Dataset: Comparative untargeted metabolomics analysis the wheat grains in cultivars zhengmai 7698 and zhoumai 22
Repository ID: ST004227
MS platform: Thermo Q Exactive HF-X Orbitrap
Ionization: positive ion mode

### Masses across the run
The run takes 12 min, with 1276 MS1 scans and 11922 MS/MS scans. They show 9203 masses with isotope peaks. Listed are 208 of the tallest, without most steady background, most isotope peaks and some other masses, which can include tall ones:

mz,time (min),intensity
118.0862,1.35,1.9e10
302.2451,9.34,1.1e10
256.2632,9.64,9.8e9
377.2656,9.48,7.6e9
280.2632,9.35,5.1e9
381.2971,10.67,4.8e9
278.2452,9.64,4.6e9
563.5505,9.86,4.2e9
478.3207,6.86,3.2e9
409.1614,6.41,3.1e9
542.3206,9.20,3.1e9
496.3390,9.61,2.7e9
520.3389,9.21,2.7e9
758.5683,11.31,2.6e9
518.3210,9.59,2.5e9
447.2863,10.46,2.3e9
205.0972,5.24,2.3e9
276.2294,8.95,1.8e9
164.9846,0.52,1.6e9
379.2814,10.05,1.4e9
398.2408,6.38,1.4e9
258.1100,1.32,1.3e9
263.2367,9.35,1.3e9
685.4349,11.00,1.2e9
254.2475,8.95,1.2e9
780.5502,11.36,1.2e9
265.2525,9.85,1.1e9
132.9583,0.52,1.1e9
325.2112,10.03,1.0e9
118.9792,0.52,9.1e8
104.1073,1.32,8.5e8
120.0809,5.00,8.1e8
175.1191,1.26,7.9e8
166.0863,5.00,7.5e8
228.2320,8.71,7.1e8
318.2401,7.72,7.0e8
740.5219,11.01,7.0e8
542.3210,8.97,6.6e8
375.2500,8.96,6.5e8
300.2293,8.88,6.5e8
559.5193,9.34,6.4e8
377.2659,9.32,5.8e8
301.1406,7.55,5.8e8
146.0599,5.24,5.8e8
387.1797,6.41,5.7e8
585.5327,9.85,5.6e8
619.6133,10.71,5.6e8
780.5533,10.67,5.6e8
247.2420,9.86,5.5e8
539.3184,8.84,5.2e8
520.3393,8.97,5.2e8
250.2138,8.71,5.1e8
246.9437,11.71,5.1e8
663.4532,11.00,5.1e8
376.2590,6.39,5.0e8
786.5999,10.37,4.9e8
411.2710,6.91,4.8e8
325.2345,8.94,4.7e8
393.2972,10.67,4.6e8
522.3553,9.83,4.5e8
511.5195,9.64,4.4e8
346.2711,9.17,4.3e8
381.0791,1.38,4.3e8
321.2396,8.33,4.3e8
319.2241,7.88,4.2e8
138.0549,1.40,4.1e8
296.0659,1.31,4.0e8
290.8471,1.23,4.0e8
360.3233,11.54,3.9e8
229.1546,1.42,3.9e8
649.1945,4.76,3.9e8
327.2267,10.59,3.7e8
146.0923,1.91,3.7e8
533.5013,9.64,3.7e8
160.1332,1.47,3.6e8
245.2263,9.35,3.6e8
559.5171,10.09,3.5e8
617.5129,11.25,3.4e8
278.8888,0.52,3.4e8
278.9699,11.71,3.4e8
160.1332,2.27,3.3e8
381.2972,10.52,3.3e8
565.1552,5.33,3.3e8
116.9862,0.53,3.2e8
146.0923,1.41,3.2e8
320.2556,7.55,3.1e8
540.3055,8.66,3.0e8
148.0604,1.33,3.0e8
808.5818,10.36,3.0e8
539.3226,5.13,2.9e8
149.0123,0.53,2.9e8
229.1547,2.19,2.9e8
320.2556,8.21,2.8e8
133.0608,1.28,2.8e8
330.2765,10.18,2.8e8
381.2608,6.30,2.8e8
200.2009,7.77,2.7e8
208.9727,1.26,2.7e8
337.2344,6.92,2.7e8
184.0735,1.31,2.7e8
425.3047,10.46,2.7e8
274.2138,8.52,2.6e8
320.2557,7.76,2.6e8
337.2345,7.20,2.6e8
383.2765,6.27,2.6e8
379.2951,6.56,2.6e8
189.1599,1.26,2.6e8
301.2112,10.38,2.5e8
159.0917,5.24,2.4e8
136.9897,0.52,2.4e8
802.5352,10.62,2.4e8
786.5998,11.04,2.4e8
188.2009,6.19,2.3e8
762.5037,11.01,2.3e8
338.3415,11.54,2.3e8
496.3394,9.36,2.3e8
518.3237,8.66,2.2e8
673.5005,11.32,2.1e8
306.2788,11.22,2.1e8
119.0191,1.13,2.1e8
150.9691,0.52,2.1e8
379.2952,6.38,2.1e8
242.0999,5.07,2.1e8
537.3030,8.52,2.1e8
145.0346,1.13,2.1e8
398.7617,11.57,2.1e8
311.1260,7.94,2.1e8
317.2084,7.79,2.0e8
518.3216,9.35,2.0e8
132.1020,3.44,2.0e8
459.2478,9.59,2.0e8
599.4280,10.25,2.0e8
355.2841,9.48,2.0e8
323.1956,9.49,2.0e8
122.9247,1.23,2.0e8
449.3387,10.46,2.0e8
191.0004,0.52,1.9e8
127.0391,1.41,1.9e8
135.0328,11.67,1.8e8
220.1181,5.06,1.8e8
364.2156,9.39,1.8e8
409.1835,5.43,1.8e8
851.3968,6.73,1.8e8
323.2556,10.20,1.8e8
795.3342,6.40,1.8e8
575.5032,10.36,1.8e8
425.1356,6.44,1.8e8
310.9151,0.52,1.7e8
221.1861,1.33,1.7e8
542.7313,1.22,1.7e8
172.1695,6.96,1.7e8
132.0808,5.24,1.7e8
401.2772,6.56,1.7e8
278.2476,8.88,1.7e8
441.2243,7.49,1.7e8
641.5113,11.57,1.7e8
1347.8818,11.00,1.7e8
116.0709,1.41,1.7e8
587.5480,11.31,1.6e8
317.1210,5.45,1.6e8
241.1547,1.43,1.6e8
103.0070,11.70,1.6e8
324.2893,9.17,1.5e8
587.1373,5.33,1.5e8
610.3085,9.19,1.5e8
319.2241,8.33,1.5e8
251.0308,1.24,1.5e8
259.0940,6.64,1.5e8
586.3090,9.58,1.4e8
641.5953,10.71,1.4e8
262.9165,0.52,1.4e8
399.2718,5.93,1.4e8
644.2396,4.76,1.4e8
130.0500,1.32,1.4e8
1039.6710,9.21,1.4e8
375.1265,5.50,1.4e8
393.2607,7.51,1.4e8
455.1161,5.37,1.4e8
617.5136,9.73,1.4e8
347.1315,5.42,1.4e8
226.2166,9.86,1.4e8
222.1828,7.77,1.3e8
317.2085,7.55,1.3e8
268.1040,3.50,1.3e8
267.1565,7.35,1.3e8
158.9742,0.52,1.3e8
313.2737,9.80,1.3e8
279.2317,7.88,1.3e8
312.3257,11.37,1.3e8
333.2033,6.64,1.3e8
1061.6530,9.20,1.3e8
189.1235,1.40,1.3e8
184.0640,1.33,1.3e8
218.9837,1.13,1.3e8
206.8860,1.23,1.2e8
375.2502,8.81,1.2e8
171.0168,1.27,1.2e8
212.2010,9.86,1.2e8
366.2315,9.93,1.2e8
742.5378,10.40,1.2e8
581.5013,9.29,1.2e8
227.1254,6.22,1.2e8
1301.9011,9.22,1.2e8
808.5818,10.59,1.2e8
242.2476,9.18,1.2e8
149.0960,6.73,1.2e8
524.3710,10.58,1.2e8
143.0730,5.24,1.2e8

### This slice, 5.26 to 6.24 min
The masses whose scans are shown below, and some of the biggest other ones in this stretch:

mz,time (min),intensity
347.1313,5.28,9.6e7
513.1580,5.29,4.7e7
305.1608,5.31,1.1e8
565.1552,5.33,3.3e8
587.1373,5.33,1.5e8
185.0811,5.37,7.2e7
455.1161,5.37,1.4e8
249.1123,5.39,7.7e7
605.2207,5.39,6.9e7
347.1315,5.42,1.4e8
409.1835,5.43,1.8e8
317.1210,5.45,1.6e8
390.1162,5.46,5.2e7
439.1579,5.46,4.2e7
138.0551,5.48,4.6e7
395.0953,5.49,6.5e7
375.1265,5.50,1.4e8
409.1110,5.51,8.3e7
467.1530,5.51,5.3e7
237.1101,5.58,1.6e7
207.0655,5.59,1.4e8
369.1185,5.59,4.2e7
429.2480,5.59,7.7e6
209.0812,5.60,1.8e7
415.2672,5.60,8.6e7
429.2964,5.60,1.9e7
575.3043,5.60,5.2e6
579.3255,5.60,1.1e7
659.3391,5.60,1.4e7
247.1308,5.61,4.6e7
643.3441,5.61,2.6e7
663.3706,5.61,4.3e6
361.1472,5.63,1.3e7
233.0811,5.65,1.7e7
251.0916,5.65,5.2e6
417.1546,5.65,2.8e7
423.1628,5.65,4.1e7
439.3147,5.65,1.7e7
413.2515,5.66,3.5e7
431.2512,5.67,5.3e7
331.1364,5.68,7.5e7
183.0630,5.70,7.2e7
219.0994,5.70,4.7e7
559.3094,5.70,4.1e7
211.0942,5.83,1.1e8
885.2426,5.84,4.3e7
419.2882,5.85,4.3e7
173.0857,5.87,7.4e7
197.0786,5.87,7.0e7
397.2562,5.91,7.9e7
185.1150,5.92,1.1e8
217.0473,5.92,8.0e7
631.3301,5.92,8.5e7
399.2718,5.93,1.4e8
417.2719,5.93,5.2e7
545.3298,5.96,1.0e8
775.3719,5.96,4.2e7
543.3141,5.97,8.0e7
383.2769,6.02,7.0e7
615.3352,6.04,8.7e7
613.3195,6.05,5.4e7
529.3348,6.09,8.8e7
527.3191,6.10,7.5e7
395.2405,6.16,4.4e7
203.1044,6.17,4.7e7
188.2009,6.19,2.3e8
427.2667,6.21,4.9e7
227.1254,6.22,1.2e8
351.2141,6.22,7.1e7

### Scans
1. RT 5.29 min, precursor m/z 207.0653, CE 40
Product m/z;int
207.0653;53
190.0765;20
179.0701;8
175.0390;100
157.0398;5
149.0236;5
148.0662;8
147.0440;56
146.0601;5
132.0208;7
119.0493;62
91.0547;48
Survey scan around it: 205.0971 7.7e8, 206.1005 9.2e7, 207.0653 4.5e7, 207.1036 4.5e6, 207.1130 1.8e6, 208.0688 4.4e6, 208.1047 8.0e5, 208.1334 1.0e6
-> The ion is C11H11O4+. Confidence 1.00. Class: Cinnamic acids and derivatives.
Peak formulas, by exact mass:
91.0547 = C7H7+
119.0493 = C8H7O+
147.0440 = C9H7O2+
149.0236 = C8H5O3+
175.0390 = C10H7O3+
179.0701 = C10H11O3+
207.0653 = precursor

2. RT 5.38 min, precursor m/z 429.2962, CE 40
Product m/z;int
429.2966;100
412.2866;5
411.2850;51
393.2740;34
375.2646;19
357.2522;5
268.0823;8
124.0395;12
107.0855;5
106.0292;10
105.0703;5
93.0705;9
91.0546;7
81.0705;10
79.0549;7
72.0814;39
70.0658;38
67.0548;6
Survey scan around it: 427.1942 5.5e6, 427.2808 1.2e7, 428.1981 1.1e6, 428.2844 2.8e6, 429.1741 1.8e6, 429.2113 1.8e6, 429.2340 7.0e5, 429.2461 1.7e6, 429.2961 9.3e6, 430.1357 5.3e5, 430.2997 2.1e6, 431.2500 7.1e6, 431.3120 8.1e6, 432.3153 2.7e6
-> Tentative composition C22H41N2O6+. Confidence 0.63.
Peak formulas, by exact mass:
67.0548 = C5H7+
70.0658 = C4H8N+
72.0814 = C4H10N+
79.0549 = C6H7+
81.0705 = C6H9+
91.0546 = C7H7+
93.0705 = C7H9+
105.0703 = C8H9+
106.0292 = C6H4NO+
107.0855 = C8H11+
124.0395 = C6H6NO2+
375.2646 = C22H35N2O3+
411.2850 = C22H39N2O5+
429.2966 = precursor

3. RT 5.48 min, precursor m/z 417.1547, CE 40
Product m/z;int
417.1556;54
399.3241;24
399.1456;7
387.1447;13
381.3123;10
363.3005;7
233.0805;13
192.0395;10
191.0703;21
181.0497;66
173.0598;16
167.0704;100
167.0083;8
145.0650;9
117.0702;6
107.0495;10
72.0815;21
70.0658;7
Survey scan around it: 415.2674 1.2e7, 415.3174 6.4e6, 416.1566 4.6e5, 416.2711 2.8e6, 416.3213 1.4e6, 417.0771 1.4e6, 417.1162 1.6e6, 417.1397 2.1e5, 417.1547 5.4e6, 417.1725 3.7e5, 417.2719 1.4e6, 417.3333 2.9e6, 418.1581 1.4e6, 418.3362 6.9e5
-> The ion is C22H25O8+. Confidence 0.98. Class: Furanoid lignans.
Peak formulas, by exact mass:
107.0495 = C7H7O+
117.0702 = C9H9+
145.0650 = C10H9O+
167.0704 = C9H11O3+
173.0598 = C11H9O2+
181.0497 = C9H9O4+
191.0703 = C11H11O3+
387.1447 = C21H23O7+
399.1456 = C22H23O7+
417.1556 = precursor

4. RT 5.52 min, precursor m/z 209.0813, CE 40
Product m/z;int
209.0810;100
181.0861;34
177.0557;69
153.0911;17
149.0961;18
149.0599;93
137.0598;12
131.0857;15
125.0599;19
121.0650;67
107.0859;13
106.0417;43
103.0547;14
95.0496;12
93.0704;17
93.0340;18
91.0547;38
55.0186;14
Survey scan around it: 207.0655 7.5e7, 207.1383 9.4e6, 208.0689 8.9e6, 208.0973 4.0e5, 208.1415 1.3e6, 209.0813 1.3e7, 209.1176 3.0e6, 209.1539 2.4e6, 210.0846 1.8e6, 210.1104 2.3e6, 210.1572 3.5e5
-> The ion is C11H13O4+. Confidence 1.00.
Peak formulas, by exact mass:
55.0186 = C3H3O+
91.0547 = C7H7+
93.0340 = C6H5O+
93.0704 = C7H9+
95.0496 = C6H7O+
103.0547 = C8H7+
106.0417 = C7H6O+•
107.0859 = C8H11+
121.0650 = C8H9O+
125.0599 = C7H9O2+
131.0857 = C10H11+
137.0598 = C8H9O2+
149.0599 = C9H9O2+
153.0911 = C9H13O2+
177.0557 = C10H9O3+
181.0861 = C10H13O3+
209.0810 = precursor

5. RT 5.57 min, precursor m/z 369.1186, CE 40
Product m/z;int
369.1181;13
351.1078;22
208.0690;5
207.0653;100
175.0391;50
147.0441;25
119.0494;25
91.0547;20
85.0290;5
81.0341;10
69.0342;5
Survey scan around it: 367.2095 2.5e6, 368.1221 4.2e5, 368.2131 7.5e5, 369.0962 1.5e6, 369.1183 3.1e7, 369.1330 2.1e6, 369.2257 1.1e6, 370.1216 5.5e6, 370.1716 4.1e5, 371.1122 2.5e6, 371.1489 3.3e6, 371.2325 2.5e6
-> The ion is C17H21O9+. Confidence 1.00. Class: Cinnamic acids and derivatives.
Peak formulas, by exact mass:
69.0342 = C4H5O+
81.0341 = C5H5O+
85.0290 = C4H5O2+
91.0547 = C7H7+
119.0494 = C8H7O+
147.0441 = C9H7O2+
175.0391 = C10H7O3+
207.0653 = C11H11O4+
351.1078 = C17H19O8+
369.1181 = precursor

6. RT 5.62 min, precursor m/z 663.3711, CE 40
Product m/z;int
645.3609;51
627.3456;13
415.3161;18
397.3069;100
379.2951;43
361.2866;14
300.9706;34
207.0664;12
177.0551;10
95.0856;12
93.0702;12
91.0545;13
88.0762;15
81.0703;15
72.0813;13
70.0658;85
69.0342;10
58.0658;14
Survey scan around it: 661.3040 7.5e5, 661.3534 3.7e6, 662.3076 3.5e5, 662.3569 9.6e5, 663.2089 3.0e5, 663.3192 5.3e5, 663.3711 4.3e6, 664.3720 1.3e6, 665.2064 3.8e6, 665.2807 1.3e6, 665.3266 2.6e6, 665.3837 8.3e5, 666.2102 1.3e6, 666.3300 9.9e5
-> Losses from the precursor: H2O to 645.3609. Small ions: 95.0856 C7H11+, 93.0702 C7H9+, 91.0545 C7H7+, 88.0762 C4H10NO+, 81.0703 C6H9+, 72.0813 C4H10N+, 70.0658 C4H8N+, 69.0342 C4H5O+, 58.0658 C3H8N+. Candidate ion formulas, none certain: C31H55N2O13+ 0.31.

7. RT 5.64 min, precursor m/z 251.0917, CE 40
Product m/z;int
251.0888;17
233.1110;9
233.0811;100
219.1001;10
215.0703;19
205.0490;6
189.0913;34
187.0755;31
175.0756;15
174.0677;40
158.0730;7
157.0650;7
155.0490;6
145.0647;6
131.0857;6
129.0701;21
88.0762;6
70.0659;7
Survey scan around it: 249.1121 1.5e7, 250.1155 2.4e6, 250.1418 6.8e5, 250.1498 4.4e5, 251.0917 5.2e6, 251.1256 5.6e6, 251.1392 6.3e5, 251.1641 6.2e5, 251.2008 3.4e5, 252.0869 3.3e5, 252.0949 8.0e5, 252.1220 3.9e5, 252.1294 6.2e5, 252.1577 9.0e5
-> Ion C13H15O5+, likely [M+H]+ of C13H14O5; structure open. Confidence 0.94.
Peak formulas, by exact mass:
129.0701 = C10H9+
131.0857 = C10H11+
145.0647 = C10H9O+
155.0490 = C11H7O+
157.0650 = C11H9O+
174.0677 = C11H10O2+•
175.0756 = C11H11O2+
187.0755 = C12H11O2+
189.0913 = C12H13O2+
215.0703 = C13H11O3+
233.0811 = C13H13O4+
Structure candidates for C13H14O5 [M+H]+, most likely first:
Citrinin, CC1=C2C(=COC(C)C2C)C(=O)C(C(=O)O)=C1O, p=0.06
Clearanol H, C=C1OC(=O)c2c(O)cc(OC)c(CO)c2C1C, p=0.04
none of these, p=0.90

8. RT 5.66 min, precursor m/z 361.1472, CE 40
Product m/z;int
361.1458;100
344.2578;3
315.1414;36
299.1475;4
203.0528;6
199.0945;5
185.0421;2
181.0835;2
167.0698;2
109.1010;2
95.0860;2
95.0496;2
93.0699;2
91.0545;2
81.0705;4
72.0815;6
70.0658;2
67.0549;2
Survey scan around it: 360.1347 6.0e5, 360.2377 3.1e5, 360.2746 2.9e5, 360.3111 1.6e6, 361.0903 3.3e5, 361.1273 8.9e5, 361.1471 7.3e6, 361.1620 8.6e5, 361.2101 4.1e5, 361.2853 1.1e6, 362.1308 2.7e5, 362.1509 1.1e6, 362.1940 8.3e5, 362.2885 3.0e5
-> Ion C14H26NaO9+, likely [M+Na]+ of C14H26O9; structure open. Confidence 0.94.
Peak formulas, by exact mass:
67.0549 = C5H7+
81.0705 = C6H9+
91.0545 = C7H7+
93.0699 = C7H9+
95.0496 = C6H7O+
95.0860 = C7H11+
109.1010 = C8H13+
167.0698 = C9H11O3+
181.0835 = C8H14NaO3+
185.0421 = C6H10NaO5+
199.0945 = C8H16NaO4+
203.0528 = C6H12NaO6+
299.1475 = C13H24NaO6+
315.1414 = C13H24NaO7+
361.1458 = precursor

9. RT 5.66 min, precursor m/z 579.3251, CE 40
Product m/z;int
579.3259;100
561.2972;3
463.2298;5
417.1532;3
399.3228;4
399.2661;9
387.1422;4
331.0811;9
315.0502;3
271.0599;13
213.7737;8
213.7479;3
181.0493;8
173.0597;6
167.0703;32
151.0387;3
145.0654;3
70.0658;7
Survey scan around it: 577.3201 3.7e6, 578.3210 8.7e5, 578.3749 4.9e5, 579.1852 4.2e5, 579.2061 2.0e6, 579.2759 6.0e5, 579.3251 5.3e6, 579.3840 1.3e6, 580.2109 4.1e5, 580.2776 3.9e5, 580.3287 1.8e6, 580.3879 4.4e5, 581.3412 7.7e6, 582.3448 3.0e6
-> Small ions: 70.0658 C4H8N+.

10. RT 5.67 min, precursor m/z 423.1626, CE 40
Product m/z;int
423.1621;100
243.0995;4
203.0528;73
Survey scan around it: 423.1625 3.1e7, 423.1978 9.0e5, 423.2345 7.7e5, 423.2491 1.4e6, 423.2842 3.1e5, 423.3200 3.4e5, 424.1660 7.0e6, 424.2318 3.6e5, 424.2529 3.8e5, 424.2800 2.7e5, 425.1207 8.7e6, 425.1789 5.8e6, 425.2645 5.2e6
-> Ion C19H28NaO9+, likely [M+Na]+ of C19H28O9; structure open. Confidence 0.85.
Peak formulas, by exact mass:
203.0528 = C6H12NaO6+
243.0995 = C13H16NaO3+
423.1621 = precursor

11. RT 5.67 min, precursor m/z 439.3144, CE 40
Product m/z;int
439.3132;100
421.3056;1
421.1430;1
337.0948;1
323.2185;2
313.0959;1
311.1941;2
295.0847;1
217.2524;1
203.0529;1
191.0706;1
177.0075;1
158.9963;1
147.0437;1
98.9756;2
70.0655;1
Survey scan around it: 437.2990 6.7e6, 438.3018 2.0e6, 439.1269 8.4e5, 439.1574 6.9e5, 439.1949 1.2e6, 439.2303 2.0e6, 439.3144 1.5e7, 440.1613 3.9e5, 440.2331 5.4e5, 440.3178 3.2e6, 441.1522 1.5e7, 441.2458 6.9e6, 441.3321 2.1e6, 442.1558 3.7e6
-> Losses from the precursor: H2O to 421.3056. Small ions: 70.0655 C4H8N+.

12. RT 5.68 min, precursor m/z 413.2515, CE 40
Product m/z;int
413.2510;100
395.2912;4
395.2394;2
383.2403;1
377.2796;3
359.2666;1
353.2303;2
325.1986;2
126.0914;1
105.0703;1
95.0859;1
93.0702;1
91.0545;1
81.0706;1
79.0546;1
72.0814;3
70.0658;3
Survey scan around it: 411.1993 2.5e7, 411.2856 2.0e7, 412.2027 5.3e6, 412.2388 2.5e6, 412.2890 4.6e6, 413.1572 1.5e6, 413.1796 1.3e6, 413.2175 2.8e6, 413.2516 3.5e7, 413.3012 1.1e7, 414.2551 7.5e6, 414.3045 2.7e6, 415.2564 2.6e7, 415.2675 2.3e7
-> Losses from the precursor: C2H4O2 to 353.2303. Small ions: 126.0914 C7H12NO+, 105.0703 C8H9+, 95.0859 C7H11+, 93.0702 C7H9+, 91.0545 C7H7+, 81.0706 C6H9+, 79.0546 C6H7+, 72.0814 C4H10N+, 70.0658 C4H8N+.

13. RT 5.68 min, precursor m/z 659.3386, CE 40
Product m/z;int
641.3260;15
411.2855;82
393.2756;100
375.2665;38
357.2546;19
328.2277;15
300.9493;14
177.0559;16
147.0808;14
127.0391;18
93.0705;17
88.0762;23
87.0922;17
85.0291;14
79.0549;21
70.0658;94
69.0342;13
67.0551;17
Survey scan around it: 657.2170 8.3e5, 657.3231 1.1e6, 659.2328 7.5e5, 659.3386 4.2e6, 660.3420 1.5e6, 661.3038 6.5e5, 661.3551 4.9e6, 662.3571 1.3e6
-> Candidate ion formulas, none certain: C31H51N2O13+ 0.78. If C31H51N2O13+: fragment formulas: 411.2855 C22H39N2O5+, 393.2756 C22H37N2O4+, 375.2665 C22H35N2O3+, 357.2546 C22H33N2O2+, 328.2277 C21H30NO2+, 177.0559 C10H9O3+, 147.0808 C10H11O+, 127.0391 C6H7O3+, 93.0705 C7H9+, 88.0762 C4H10NO+, 87.0922 C4H11N2+, 85.0291 C4H5O2+, 79.0549 C6H7+, 70.0658 C4H8N+, 69.0342 C4H5O+, 67.0551 C5H7+.

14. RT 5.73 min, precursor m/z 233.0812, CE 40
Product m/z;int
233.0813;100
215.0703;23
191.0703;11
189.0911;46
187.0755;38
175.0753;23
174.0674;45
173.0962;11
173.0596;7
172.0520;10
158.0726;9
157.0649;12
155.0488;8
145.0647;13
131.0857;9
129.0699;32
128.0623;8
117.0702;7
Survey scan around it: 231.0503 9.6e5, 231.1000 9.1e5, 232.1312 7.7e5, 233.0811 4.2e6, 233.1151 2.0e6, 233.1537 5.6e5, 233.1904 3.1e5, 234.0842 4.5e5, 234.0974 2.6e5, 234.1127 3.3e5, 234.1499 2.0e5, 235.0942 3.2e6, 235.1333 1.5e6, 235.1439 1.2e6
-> Elutes with scan 7, and the two masses fit one molecule, C13H14O5, as [M+H]+ there and [M+H-H2O]+ here. That would make the ion C13H13O4+.
Peak formulas, by exact mass:
117.0702 = C9H9+
128.0623 = C10H8+•
129.0699 = C10H9+
131.0857 = C10H11+
145.0647 = C10H9O+
155.0488 = C11H7O+
157.0649 = C11H9O+
158.0726 = C11H10O+•
172.0520 = C11H8O2+•
173.0596 = C11H9O2+
174.0674 = C11H10O2+•
175.0753 = C11H11O2+
187.0755 = C12H11O2+
189.0911 = C12H13O2+
191.0703 = C11H11O3+
215.0703 = C13H11O3+
233.0813 = precursor

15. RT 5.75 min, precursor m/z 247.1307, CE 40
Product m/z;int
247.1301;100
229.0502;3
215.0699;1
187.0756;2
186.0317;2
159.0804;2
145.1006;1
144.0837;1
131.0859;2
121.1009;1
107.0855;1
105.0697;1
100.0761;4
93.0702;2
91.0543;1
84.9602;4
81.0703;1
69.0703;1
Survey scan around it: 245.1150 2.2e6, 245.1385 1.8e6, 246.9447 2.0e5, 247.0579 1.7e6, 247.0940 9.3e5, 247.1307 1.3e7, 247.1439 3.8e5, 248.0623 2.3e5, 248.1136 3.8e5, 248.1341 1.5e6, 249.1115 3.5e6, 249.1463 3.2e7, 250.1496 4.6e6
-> Tentative composition C13H20NaO3+. Confidence 0.54.
Peak formulas, by exact mass:
69.0703 = C5H9+
81.0703 = C6H9+
91.0543 = C7H7+
93.0702 = C7H9+
105.0697 = C8H9+
107.0855 = C8H11+
121.1009 = C9H13+
131.0859 = C10H11+
145.1006 = C11H13+
159.0804 = C11H11O+
247.1301 = precursor

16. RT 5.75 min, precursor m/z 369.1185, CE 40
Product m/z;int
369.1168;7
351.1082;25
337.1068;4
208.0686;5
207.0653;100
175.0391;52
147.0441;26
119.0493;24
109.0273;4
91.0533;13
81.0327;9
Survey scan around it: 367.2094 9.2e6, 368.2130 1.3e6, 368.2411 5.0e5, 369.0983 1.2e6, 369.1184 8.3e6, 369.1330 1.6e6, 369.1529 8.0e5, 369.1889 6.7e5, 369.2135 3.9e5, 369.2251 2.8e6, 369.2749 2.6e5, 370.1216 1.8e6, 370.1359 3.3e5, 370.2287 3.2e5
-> The ion is C17H21O9+. Confidence 1.00. Class: Cinnamic acids and derivatives.
Peak formulas, by exact mass:
119.0493 = C8H7O+
147.0441 = C9H7O2+
175.0391 = C10H7O3+
207.0653 = C11H11O4+
351.1082 = C17H19O8+
369.1168 = precursor

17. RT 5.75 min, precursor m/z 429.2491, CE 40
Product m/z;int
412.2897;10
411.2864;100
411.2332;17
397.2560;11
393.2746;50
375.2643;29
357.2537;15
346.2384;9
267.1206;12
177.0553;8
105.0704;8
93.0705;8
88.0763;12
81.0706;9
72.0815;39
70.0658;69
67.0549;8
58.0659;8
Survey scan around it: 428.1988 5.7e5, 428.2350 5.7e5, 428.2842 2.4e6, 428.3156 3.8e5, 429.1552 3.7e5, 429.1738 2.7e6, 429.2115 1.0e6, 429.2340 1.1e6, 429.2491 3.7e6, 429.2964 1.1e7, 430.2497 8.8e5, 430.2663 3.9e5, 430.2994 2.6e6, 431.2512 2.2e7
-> Losses from the precursor: HCl to 393.2746. Small ions: 105.0704 C8H9+, 93.0705 C7H9+, 88.0763 C4H10NO+, 81.0706 C6H9+, 72.0815 C4H10N+, 70.0658 C4H8N+, 67.0549 C5H7+, 58.0659 C3H8N+. The spectrum may be mixed.

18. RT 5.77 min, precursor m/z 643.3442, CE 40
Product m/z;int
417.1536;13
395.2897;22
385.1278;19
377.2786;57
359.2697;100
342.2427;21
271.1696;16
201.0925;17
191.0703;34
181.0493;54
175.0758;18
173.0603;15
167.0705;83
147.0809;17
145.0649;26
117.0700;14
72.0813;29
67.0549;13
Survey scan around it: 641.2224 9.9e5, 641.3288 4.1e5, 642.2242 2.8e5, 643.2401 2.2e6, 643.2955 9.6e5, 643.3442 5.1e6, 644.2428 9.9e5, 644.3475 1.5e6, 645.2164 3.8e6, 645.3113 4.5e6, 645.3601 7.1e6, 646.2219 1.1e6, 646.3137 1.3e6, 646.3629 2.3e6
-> Small ions: 117.0700 C9H9+, 72.0813 C4H10N+, 67.0549 C5H7+.

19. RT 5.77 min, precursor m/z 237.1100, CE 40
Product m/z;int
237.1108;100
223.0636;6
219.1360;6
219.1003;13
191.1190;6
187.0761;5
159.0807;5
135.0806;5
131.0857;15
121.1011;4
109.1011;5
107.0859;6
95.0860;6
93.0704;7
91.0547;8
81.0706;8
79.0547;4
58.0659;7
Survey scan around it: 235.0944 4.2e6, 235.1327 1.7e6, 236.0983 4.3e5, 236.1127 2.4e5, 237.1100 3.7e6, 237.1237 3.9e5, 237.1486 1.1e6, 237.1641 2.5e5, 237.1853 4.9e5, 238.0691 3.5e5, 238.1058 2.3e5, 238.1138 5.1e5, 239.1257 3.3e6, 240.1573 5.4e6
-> Losses from the precursor: H2O to 219.1003. Small ions: 121.1011 C9H13+, 109.1011 C8H13+, 107.0859 C8H11+, 95.0860 C7H11+, 93.0704 C7H9+, 81.0706 C6H9+, 79.0547 C6H7+, 58.0659 C3H8N+.

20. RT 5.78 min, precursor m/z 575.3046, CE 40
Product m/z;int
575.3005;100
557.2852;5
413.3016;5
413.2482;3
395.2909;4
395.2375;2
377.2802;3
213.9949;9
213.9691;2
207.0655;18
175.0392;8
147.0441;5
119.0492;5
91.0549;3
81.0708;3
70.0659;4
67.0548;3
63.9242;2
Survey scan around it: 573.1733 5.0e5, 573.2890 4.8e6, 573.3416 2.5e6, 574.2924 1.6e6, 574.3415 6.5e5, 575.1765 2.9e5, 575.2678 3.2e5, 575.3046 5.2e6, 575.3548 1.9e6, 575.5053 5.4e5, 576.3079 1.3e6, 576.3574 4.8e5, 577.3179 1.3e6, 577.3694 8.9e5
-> Small ions: 91.0549 C7H7+, 81.0708 C6H9+, 70.0659 C4H8N+, 67.0548 C5H7+.

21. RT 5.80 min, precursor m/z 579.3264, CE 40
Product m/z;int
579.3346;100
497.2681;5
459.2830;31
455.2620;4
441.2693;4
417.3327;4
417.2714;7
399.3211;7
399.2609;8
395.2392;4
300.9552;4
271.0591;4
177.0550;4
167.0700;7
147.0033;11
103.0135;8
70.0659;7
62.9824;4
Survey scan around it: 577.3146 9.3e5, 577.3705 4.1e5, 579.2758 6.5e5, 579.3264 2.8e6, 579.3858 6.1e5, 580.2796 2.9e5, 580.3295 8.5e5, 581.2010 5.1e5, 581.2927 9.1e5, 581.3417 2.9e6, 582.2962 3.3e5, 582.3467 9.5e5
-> Small ions: 70.0659 C4H8N+.

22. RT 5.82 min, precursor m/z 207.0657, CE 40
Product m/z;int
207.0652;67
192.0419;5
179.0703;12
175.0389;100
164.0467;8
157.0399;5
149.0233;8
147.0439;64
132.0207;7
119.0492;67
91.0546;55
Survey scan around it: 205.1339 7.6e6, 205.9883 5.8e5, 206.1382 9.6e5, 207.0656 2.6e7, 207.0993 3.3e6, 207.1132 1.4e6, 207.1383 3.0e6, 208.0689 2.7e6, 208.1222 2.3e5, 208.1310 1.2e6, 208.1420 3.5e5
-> The ion is C11H11O4+. Confidence 1.00. Class: Cinnamic acids and derivatives.
Peak formulas, by exact mass:
91.0546 = C7H7+
119.0492 = C8H7O+
147.0439 = C9H7O2+
149.0233 = C8H5O3+
175.0389 = C10H7O3+
179.0703 = C10H11O3+
207.0652 = precursor

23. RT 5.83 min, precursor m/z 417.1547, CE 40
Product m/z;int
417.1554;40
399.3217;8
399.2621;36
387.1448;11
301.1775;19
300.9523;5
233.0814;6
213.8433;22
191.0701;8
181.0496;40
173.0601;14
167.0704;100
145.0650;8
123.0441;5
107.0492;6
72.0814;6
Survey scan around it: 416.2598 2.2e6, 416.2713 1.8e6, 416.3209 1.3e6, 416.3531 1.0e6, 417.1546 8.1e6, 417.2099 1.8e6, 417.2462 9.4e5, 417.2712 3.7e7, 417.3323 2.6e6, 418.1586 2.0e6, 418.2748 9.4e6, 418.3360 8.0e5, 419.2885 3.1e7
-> Ion C22H25O8+, likely [M+H]+ of C22H24O8; structure open. Confidence 0.78. The spectrum may be mixed.
Peak formulas, by exact mass:
107.0492 = C7H7O+
123.0441 = C7H7O2+
145.0650 = C10H9O+
167.0704 = C9H11O3+
173.0601 = C11H9O2+
181.0496 = C9H9O4+
191.0701 = C11H11O3+
233.0814 = C13H13O4+
387.1448 = C21H23O7+
417.1554 = precursor
Structure candidates for C22H26O9 [M+H-H2O]+, most likely first:
Ciwujiatone, COc1cc(C(=O)C2COC(c3cc(OC)c(O)c(OC)c3)C2CO)cc(OC)c1O, p=0.10
none of these, p=0.90

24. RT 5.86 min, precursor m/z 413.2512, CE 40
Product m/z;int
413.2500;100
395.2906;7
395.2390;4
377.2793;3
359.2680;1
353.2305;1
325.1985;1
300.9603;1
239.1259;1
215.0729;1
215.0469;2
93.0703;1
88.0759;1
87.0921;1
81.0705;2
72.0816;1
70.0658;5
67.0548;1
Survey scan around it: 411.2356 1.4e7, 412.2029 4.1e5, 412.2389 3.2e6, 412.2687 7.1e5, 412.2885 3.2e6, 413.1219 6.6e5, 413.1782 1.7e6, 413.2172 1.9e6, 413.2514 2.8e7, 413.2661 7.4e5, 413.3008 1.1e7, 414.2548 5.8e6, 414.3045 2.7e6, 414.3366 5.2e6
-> Losses from the precursor: C2H4O2 to 353.2305. Small ions: 93.0703 C7H9+, 88.0759 C4H10NO+, 87.0921 C4H11N2+, 81.0705 C6H9+, 72.0816 C4H10N+, 70.0658 C4H8N+, 67.0548 C5H7+.

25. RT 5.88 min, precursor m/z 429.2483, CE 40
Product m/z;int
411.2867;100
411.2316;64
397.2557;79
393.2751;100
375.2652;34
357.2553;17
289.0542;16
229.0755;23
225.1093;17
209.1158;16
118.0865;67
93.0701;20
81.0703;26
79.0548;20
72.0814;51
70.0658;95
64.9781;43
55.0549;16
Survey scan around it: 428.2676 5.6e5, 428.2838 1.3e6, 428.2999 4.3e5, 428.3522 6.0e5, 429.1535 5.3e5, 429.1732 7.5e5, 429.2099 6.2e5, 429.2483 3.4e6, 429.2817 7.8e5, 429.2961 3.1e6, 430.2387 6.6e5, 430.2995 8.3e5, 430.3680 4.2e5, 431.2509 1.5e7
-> Small ions: 118.0865 C5H12NO2+, 93.0701 C7H9+, 81.0703 C6H9+, 79.0548 C6H7+, 72.0814 C4H10N+, 70.0658 C4H8N+, 55.0549 C4H7+. The spectrum may be mixed.

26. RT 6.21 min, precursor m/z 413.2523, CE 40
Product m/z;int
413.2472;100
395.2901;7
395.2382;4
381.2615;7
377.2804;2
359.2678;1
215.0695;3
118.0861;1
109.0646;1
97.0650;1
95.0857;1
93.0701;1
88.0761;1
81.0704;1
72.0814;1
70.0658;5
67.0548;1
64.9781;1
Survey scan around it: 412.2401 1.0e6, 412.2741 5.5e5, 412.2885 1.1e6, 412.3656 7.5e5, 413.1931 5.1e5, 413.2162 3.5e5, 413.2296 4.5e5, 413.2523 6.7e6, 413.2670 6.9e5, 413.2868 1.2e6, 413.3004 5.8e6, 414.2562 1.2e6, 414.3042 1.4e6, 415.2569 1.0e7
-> Small ions: 118.0861 C5H12NO2+, 97.0650 C6H9O+, 95.0857 C7H11+, 93.0701 C7H9+, 88.0761 C4H10NO+, 81.0704 C6H9+, 72.0814 C4H10N+, 70.0658 C4H8N+, 67.0548 C5H7+. The spectrum may be mixed.

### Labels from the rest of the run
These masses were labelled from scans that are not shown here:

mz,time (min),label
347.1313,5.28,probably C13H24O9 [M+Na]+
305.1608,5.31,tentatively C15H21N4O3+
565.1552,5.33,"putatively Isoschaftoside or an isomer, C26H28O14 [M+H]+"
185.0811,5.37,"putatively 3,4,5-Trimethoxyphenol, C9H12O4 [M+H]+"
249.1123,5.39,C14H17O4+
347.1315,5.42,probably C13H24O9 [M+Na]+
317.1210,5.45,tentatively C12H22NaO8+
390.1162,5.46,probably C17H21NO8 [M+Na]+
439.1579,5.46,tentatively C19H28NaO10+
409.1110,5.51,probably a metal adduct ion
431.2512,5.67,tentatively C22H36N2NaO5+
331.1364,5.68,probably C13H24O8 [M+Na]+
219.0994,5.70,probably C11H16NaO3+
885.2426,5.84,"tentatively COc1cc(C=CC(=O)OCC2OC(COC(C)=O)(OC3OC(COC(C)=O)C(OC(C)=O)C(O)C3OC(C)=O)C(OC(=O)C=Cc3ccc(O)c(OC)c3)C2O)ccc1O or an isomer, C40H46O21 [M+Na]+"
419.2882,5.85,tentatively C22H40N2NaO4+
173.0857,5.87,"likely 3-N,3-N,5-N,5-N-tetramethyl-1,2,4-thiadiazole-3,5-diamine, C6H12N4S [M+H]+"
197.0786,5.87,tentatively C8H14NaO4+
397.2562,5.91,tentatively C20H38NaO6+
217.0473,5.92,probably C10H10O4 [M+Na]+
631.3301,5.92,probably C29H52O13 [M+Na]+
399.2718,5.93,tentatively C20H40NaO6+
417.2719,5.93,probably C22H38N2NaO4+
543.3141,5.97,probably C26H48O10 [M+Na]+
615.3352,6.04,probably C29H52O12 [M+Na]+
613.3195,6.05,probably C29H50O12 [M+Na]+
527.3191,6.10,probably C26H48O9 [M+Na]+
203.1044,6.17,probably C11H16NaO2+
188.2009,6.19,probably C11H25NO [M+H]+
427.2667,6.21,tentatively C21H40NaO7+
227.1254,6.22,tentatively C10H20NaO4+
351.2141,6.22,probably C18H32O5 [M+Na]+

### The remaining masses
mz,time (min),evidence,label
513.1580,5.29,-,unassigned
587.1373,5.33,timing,probably [M+Na]+ of the molecule that gives 565.1552 (putatively Isoschaftoside or an isomer)
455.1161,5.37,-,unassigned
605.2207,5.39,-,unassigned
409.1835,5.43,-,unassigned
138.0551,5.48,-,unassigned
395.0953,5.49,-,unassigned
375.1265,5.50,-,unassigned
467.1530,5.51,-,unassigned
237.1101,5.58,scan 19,unassigned
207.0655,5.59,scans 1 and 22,C11H11O4+
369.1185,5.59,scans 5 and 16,C17H21O9+
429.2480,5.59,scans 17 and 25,unassigned
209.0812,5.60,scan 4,C11H13O4+
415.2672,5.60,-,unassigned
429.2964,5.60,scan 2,tentatively C22H41N2O6+
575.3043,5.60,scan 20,unassigned
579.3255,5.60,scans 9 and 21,unassigned
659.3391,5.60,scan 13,unassigned
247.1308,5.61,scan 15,tentatively C13H20NaO3+
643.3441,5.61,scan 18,unassigned
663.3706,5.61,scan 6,unassigned
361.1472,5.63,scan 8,probably C14H26O9 [M+Na]+
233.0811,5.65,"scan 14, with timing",probably [M+H-H2O]+ of the molecule that gives 251.0916 (C13H14O5)
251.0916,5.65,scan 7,probably C13H14O5 [M+H]+
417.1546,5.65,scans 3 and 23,probably C22H24O8 [M+H]+ (the spectrum may be mixed)
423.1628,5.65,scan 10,probably C19H28O9 [M+Na]+
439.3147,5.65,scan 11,unassigned
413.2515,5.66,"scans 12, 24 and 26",unassigned
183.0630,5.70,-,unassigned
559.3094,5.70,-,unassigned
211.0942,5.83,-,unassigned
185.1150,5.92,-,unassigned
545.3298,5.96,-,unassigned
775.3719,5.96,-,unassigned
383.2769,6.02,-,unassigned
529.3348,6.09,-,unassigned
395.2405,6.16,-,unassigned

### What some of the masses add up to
- At 5.33 min, 2 masses probably come from one molecule, putatively Isoschaftoside or an isomer (C26H28O14): 565.1552 [M+H]+ and 587.1373 [M+Na]+.
- At 5.65 min, 2 masses probably come from one molecule, C13H14O5: 251.0916 [M+H]+ and 233.0811 [M+H-H2O]+.